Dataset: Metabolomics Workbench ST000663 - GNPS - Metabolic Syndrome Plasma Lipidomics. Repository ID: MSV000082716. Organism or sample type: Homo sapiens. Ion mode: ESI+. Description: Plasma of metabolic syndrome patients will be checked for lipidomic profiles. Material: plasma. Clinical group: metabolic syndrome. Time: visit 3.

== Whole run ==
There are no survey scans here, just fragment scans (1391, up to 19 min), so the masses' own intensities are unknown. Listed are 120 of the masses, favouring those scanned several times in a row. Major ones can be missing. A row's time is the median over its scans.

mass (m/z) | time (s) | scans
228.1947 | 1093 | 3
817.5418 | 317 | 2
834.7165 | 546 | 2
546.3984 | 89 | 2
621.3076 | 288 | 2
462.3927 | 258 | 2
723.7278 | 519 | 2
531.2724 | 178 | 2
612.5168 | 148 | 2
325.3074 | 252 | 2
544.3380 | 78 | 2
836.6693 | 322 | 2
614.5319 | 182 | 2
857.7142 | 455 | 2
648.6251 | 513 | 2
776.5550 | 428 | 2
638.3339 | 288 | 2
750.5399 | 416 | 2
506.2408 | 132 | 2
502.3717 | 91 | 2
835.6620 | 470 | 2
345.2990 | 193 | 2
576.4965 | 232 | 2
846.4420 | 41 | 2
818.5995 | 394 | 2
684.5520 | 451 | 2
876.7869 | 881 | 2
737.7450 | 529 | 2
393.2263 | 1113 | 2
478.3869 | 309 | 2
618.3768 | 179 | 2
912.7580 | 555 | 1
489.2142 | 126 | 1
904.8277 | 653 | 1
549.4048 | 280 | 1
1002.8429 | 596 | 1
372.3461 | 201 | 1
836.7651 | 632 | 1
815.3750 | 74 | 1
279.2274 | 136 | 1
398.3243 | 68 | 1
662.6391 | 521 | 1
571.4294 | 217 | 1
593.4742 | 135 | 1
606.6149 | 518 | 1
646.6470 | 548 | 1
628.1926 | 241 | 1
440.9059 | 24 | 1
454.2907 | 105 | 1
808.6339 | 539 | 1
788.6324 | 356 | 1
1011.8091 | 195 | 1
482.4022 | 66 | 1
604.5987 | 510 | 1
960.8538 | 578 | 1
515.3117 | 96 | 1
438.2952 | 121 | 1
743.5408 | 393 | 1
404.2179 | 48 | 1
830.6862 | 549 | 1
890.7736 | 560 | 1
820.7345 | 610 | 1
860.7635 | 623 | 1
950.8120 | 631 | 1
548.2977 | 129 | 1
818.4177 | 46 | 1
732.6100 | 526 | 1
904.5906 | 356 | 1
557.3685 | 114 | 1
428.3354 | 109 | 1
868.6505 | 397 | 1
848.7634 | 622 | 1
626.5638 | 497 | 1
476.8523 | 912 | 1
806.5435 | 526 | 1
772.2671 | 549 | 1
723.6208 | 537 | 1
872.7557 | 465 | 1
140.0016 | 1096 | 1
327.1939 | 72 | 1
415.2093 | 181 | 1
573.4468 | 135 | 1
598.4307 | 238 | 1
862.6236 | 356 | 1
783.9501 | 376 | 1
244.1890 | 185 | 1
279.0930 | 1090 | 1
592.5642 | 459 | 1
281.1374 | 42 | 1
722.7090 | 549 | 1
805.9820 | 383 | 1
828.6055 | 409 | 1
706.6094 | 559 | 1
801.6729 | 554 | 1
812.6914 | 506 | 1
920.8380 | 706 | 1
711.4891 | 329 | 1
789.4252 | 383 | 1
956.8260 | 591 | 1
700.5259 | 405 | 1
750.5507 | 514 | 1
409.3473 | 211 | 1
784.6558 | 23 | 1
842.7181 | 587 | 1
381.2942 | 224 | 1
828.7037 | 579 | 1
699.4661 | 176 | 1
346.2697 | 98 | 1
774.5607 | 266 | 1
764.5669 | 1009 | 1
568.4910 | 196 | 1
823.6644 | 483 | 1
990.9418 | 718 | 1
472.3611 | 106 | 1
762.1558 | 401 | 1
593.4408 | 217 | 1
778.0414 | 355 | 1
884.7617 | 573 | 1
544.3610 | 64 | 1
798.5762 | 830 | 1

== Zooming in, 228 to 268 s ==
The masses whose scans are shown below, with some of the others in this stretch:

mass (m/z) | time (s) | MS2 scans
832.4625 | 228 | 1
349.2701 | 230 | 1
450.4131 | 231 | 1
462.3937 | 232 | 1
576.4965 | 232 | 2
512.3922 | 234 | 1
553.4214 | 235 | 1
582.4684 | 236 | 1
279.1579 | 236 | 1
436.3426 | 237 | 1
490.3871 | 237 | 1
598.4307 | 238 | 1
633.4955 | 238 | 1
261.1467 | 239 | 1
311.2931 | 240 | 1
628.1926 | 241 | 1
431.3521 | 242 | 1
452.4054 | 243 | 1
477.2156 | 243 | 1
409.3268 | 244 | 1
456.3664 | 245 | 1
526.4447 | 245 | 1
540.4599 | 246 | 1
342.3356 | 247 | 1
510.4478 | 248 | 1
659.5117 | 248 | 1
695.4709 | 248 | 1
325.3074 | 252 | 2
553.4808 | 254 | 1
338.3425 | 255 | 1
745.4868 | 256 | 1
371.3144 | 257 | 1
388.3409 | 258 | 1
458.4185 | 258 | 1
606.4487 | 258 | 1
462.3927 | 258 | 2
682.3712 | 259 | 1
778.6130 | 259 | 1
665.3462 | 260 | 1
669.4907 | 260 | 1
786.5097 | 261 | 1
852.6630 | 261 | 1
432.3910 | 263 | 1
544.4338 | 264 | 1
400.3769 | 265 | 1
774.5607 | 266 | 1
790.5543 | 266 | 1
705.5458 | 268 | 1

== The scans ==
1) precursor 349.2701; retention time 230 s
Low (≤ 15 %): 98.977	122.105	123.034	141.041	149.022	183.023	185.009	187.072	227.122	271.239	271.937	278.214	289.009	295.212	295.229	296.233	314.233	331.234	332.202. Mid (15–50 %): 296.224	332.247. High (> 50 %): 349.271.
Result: Unknown.

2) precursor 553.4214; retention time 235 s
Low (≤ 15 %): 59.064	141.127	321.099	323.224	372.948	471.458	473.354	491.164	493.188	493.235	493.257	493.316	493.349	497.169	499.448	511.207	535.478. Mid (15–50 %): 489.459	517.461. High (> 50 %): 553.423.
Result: Tentative composition C31H57N2O6+. Another ion of the same compound would help confirm this.

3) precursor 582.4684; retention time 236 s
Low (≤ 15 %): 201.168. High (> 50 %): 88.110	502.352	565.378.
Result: Tentative composition C34H64NO6+. A better scan would help confirm this.

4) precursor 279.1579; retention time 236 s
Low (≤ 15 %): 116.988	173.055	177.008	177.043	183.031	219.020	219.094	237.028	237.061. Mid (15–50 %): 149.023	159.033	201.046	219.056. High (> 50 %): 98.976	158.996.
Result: Probably not a sample metabolite as such: calcium adduct ion, CaC10H27N2O4+.

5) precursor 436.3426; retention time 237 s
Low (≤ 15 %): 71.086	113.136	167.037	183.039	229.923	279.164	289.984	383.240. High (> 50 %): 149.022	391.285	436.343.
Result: Tentative composition C26H46NO4+. A better scan would help confirm this.

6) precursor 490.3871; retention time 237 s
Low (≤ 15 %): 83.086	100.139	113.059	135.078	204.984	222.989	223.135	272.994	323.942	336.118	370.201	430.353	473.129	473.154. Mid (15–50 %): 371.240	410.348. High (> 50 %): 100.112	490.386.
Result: Small ions: 100.112 C6H14N+, 83.086 C6H11+.

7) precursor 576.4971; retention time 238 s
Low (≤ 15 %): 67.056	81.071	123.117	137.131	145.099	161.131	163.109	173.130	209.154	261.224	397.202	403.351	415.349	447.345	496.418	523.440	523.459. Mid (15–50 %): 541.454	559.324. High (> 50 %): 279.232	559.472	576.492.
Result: Candidate ion formulas, none certain: C36H66NO4+, score 0.68. The first would be C36H62O4 as [M+NH4]+. If C36H66NO4+: assigned ions: 559.472 C36H63O4+, 279.232 C18H31O2+, 209.154 C13H21O2+. Precursor loses NH3 to 559.472.

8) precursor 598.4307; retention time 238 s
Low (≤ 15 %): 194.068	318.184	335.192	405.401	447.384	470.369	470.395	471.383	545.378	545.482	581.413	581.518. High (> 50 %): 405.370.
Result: Likely formula C33H56O8 ([M+NH4]+, ion C33H60NO8+).
Candidates for C33H56O8 [M+NH4]+, with the chance of each:
  CCCCCCCCCCCCCCCCCCCCCc1cc(O)cc(OC2OC(C(=O)O)C(O)C(O)C2O)c1 (in silico), p=21%
  not listed, p=79%
Annotated peaks:
  447.384 C29H51O3+
  405.370 C27H49O2+

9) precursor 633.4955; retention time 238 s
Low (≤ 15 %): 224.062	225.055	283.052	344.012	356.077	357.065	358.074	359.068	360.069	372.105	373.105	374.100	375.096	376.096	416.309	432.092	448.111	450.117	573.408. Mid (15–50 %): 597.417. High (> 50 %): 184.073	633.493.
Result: sphingomyelin; SM 29:1;O2; C34H69N2O6P; [M+H]+. Sum composition; the individual chains are not resolved.
Annotated peaks:
  633.493 C34H70N2O6P+ (precursor)
  184.073 C5H15NO4P+

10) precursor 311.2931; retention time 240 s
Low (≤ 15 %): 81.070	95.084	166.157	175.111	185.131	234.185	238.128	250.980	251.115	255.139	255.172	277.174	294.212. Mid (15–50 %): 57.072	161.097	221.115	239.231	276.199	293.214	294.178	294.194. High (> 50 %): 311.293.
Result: Tentative composition C20H39O2+.

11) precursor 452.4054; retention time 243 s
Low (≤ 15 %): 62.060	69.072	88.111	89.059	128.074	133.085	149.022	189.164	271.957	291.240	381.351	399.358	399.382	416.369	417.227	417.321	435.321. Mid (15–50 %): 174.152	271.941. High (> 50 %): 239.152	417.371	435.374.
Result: Precursor loses H2O + NH3 to 417.371. Small ions: 89.059 C4H9O2+, 62.060 C2H8NO+.

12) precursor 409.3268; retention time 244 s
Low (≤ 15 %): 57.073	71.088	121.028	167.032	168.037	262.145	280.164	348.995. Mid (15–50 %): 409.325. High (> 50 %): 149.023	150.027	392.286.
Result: Composition C23H46NaO4+; not identified further. Another ion of the same compound would help confirm this.

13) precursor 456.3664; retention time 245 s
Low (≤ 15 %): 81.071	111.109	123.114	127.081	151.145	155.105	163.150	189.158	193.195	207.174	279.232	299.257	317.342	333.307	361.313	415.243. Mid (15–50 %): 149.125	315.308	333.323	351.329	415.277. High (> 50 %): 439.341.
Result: Composition C26H50NO5+; not identified further. A better scan would help confirm this.

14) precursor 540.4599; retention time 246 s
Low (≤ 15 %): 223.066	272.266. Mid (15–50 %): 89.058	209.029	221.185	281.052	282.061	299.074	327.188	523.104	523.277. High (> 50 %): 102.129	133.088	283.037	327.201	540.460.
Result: Tentative composition C32H62NO5+. This spectrum alone may not be enough to confirm it.

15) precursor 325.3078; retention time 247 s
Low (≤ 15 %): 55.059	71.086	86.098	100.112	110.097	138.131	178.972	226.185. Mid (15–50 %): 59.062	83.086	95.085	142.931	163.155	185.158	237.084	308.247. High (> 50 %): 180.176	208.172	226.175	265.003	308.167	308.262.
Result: Small ions: 110.097 C7H12N+, 100.112 C6H14N+, 95.085 C7H11+, 83.086 C6H11+, 71.086 C5H11+.

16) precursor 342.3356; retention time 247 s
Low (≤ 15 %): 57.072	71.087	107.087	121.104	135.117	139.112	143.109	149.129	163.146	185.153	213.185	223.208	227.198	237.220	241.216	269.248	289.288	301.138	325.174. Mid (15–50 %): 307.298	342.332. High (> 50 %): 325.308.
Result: Tentative composition C21H44NO2+.
Annotated peaks:
  325.308 C21H41O2+
  307.298 C21H39O+
  289.288 C21H37+
  269.248 C17H33O2+
  241.216 C15H29O2+
  213.185 C13H25O2+
  185.153 C11H21O2+
  139.112 C9H15O+
  135.117 C10H15+

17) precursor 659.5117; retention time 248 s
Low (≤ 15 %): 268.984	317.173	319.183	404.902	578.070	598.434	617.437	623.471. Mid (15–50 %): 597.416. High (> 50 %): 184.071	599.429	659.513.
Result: A weak lead: SM 31:2;O2, C36H71N2O6P, [M+H]+. A better scan would help confirm this.
Annotated peaks:
  659.513 C36H72N2O6P+ (precursor)
  599.429 C33H62NO6P+•

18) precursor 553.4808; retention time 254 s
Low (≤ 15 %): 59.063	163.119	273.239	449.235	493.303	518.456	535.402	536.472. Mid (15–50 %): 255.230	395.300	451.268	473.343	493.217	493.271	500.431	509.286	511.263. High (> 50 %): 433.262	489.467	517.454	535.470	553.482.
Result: Tentative composition C34H65O5+.

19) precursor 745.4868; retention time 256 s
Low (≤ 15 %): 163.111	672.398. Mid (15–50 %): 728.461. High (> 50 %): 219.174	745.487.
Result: [M+NH4]+ of C44H61N3O6; best candidate, uncertain: CC(C)(C)c1cc(Cn2c(=O)n(Cc3cc(C(C)(C)C)c(O)c(C(C)(C)C)c3)c(=O)n(Cc3cc(C(C)(C)C)c(O)c(C(C)(C)C)c3)c2=O)ccc1O. Likely class: Benzene and substituted derivatives.
Candidates for C44H61N3O6 [M+NH4]+, with the chance of each:
  CC(C)(C)c1cc(Cn2c(=O)n(Cc3cc(C(C)(C)C)c(O)c(C(C)(C)C)c3)c(=O)n(Cc3cc(C(C)(C)C)c(O)c(C(C)(C)C)c3)c2=O)ccc1O, p=67%
  not listed, p=33%
Annotated peaks:
  745.487 C44H65N4O6+ (precursor)
  728.461 C44H62N3O6+
  219.174 C15H23O+
  163.111 C11H15O+

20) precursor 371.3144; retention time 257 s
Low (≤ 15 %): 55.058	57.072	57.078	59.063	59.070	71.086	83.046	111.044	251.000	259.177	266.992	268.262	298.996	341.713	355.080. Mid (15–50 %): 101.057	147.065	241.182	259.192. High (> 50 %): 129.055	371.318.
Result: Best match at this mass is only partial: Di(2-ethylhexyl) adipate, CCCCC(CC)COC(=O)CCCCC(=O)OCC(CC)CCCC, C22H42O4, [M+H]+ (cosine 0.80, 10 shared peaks). Candidate ion formulas, none certain: C22H43O4+, score 0.20. Small ions: 129.055 C6H9O3+, 111.044 C6H7O2+, 71.086 C5H11+.

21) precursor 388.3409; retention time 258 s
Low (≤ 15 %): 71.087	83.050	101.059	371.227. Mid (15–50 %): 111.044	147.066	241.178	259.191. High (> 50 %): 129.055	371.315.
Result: Likely Di(2-ethylhexyl) adipate, CCCCC(CC)COC(=O)CCCCC(=O)OCC(CC)CCCC or a close isomer (C22H42O4, [M+NH4]+). Likely class: Fatty Acyls.
Candidates for C22H42O4 [M+NH4]+, with the chance of each:
  Di(2-ethylhexyl) adipate, CCCCC(CC)COC(=O)CCCCC(=O)OCC(CC)CCCC, p=45%
  Dioctyl adipate, CCCCCCCCOC(=O)CCCCC(=O)OCCCCCCCC, p=7%
  not listed, p=48%
Annotated peaks:
  371.315 C22H43O4+
  259.191 C14H27O4+
  147.066 C6H11O4+
  129.055 C6H9O3+
  111.044 C6H7O2+
  101.059 C5H9O2+

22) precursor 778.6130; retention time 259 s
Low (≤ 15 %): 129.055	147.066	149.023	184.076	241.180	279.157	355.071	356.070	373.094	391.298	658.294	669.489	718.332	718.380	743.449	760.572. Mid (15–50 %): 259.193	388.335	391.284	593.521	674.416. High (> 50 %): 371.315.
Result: Tentative composition C46H84NO8+. Another ion of the same compound would help confirm this.
Annotated peaks:
  391.298 C28H39O+
  391.284 C24H39O4+
  388.335 C26H44O2+•
  371.315 C22H43O4+
  259.193 C17H25NO+•
  241.180 C14H25O3+
  184.076 C12H10NO+
  149.023 C8H5O3+
  129.055 C6H9O3+

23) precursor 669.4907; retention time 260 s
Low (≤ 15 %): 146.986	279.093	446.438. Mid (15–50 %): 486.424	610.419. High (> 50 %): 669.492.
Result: A weak lead: SM 30:1;O2, C35H71N2O6P, [M+Na]+.
Annotated peaks:
  669.492 C35H71N2NaO6P+ (precursor)
  610.419 C32H62NNaO6P+
  446.438 C30H56NO+

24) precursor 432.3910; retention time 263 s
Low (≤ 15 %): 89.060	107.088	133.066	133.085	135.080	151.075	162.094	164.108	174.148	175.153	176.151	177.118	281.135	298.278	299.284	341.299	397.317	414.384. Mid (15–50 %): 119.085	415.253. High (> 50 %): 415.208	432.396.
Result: Small ions: 164.108 C10H14NO+, 119.085 C9H11+, 89.060 C4H9O2+.

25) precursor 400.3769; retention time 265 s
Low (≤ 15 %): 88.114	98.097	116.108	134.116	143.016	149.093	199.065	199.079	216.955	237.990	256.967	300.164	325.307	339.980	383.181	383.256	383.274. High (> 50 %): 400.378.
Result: Tentative composition C24H50NO3+. A better scan would help confirm this.

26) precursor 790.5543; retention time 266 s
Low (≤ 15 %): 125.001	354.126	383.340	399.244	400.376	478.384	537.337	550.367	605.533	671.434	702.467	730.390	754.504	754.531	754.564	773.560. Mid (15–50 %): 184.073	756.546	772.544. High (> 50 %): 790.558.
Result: Tentative composition C42H81NO10P+.
Annotated peaks:
  790.558 C42H81NO10P+ (precursor)
  772.544 C42H79NO9P+
  702.467 C37H69NO9P+
  400.376 C24H50NO3+
  184.073 C5H15NO4P+

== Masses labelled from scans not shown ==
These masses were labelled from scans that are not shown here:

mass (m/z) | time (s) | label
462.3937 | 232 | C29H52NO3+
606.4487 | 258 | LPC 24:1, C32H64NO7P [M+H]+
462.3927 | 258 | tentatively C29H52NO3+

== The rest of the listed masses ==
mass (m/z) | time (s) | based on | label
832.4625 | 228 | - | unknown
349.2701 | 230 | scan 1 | unknown
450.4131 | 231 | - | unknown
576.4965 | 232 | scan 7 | unknown
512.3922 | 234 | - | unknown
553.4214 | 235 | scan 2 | tentatively C31H57N2O6+
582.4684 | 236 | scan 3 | tentatively C34H64NO6+
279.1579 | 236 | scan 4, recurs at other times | probably a calcium adduct ion (perhaps background, or a peak's tail)
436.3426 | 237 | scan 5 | tentatively C26H46NO4+
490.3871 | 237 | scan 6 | unknown
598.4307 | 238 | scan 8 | probably C33H56O8 [M+NH4]+
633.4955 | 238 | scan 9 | SM 29:1;O2, C34H69N2O6P [M+H]+
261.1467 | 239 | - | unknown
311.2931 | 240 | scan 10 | tentatively C20H39O2+
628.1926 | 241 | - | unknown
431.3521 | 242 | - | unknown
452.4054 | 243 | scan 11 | unknown
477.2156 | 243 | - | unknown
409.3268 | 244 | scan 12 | probably C23H46NaO4+
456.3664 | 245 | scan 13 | probably C26H50NO5+
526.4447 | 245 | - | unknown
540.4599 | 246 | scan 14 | tentatively C32H62NO5+
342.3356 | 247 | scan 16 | tentatively C21H44NO2+
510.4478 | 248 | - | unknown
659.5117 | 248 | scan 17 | tentatively SM 31:2;O2, C36H71N2O6P [M+H]+
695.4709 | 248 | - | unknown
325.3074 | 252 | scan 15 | unknown
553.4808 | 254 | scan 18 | tentatively C34H65O5+
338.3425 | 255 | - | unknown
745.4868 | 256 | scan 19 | tentatively CC(C)(C)c1cc(Cn2c(=O)n(Cc3cc(C(C)(C)C)c(O)c(C(C)(C)C)c3)c(=O)n(Cc3cc(C(C)(C)C)c(O)c(C(C)(C)C)c3)c2=O)ccc1O, C44H61N3O6 [M+NH4]+, usually a lab contaminant
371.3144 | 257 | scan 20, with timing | probably [M+H]+ of the molecule that gives 388.3409 (likely Di(2-ethylhexyl) adipate or an isomer), usually a lab contaminant
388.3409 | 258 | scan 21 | likely Di(2-ethylhexyl) adipate or an isomer, C22H42O4 [M+NH4]+, usually a lab contaminant
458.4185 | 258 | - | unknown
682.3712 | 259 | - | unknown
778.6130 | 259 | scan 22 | tentatively C46H84NO8+
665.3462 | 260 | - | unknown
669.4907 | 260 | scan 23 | tentatively SM 30:1;O2, C35H71N2O6P [M+Na]+
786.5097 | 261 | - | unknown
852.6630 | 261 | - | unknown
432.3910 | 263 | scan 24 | unknown
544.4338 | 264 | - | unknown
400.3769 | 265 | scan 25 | tentatively C24H50NO3+
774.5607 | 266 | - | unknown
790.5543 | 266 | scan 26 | tentatively C42H81NO10P+
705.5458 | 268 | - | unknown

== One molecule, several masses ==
- At 258 s, 2 masses probably come from one molecule, likely Di(2-ethylhexyl) adipate or an isomer (C22H42O4), usually a lab contaminant: 388.3409 [M+NH4]+ and 371.3144 [M+H]+.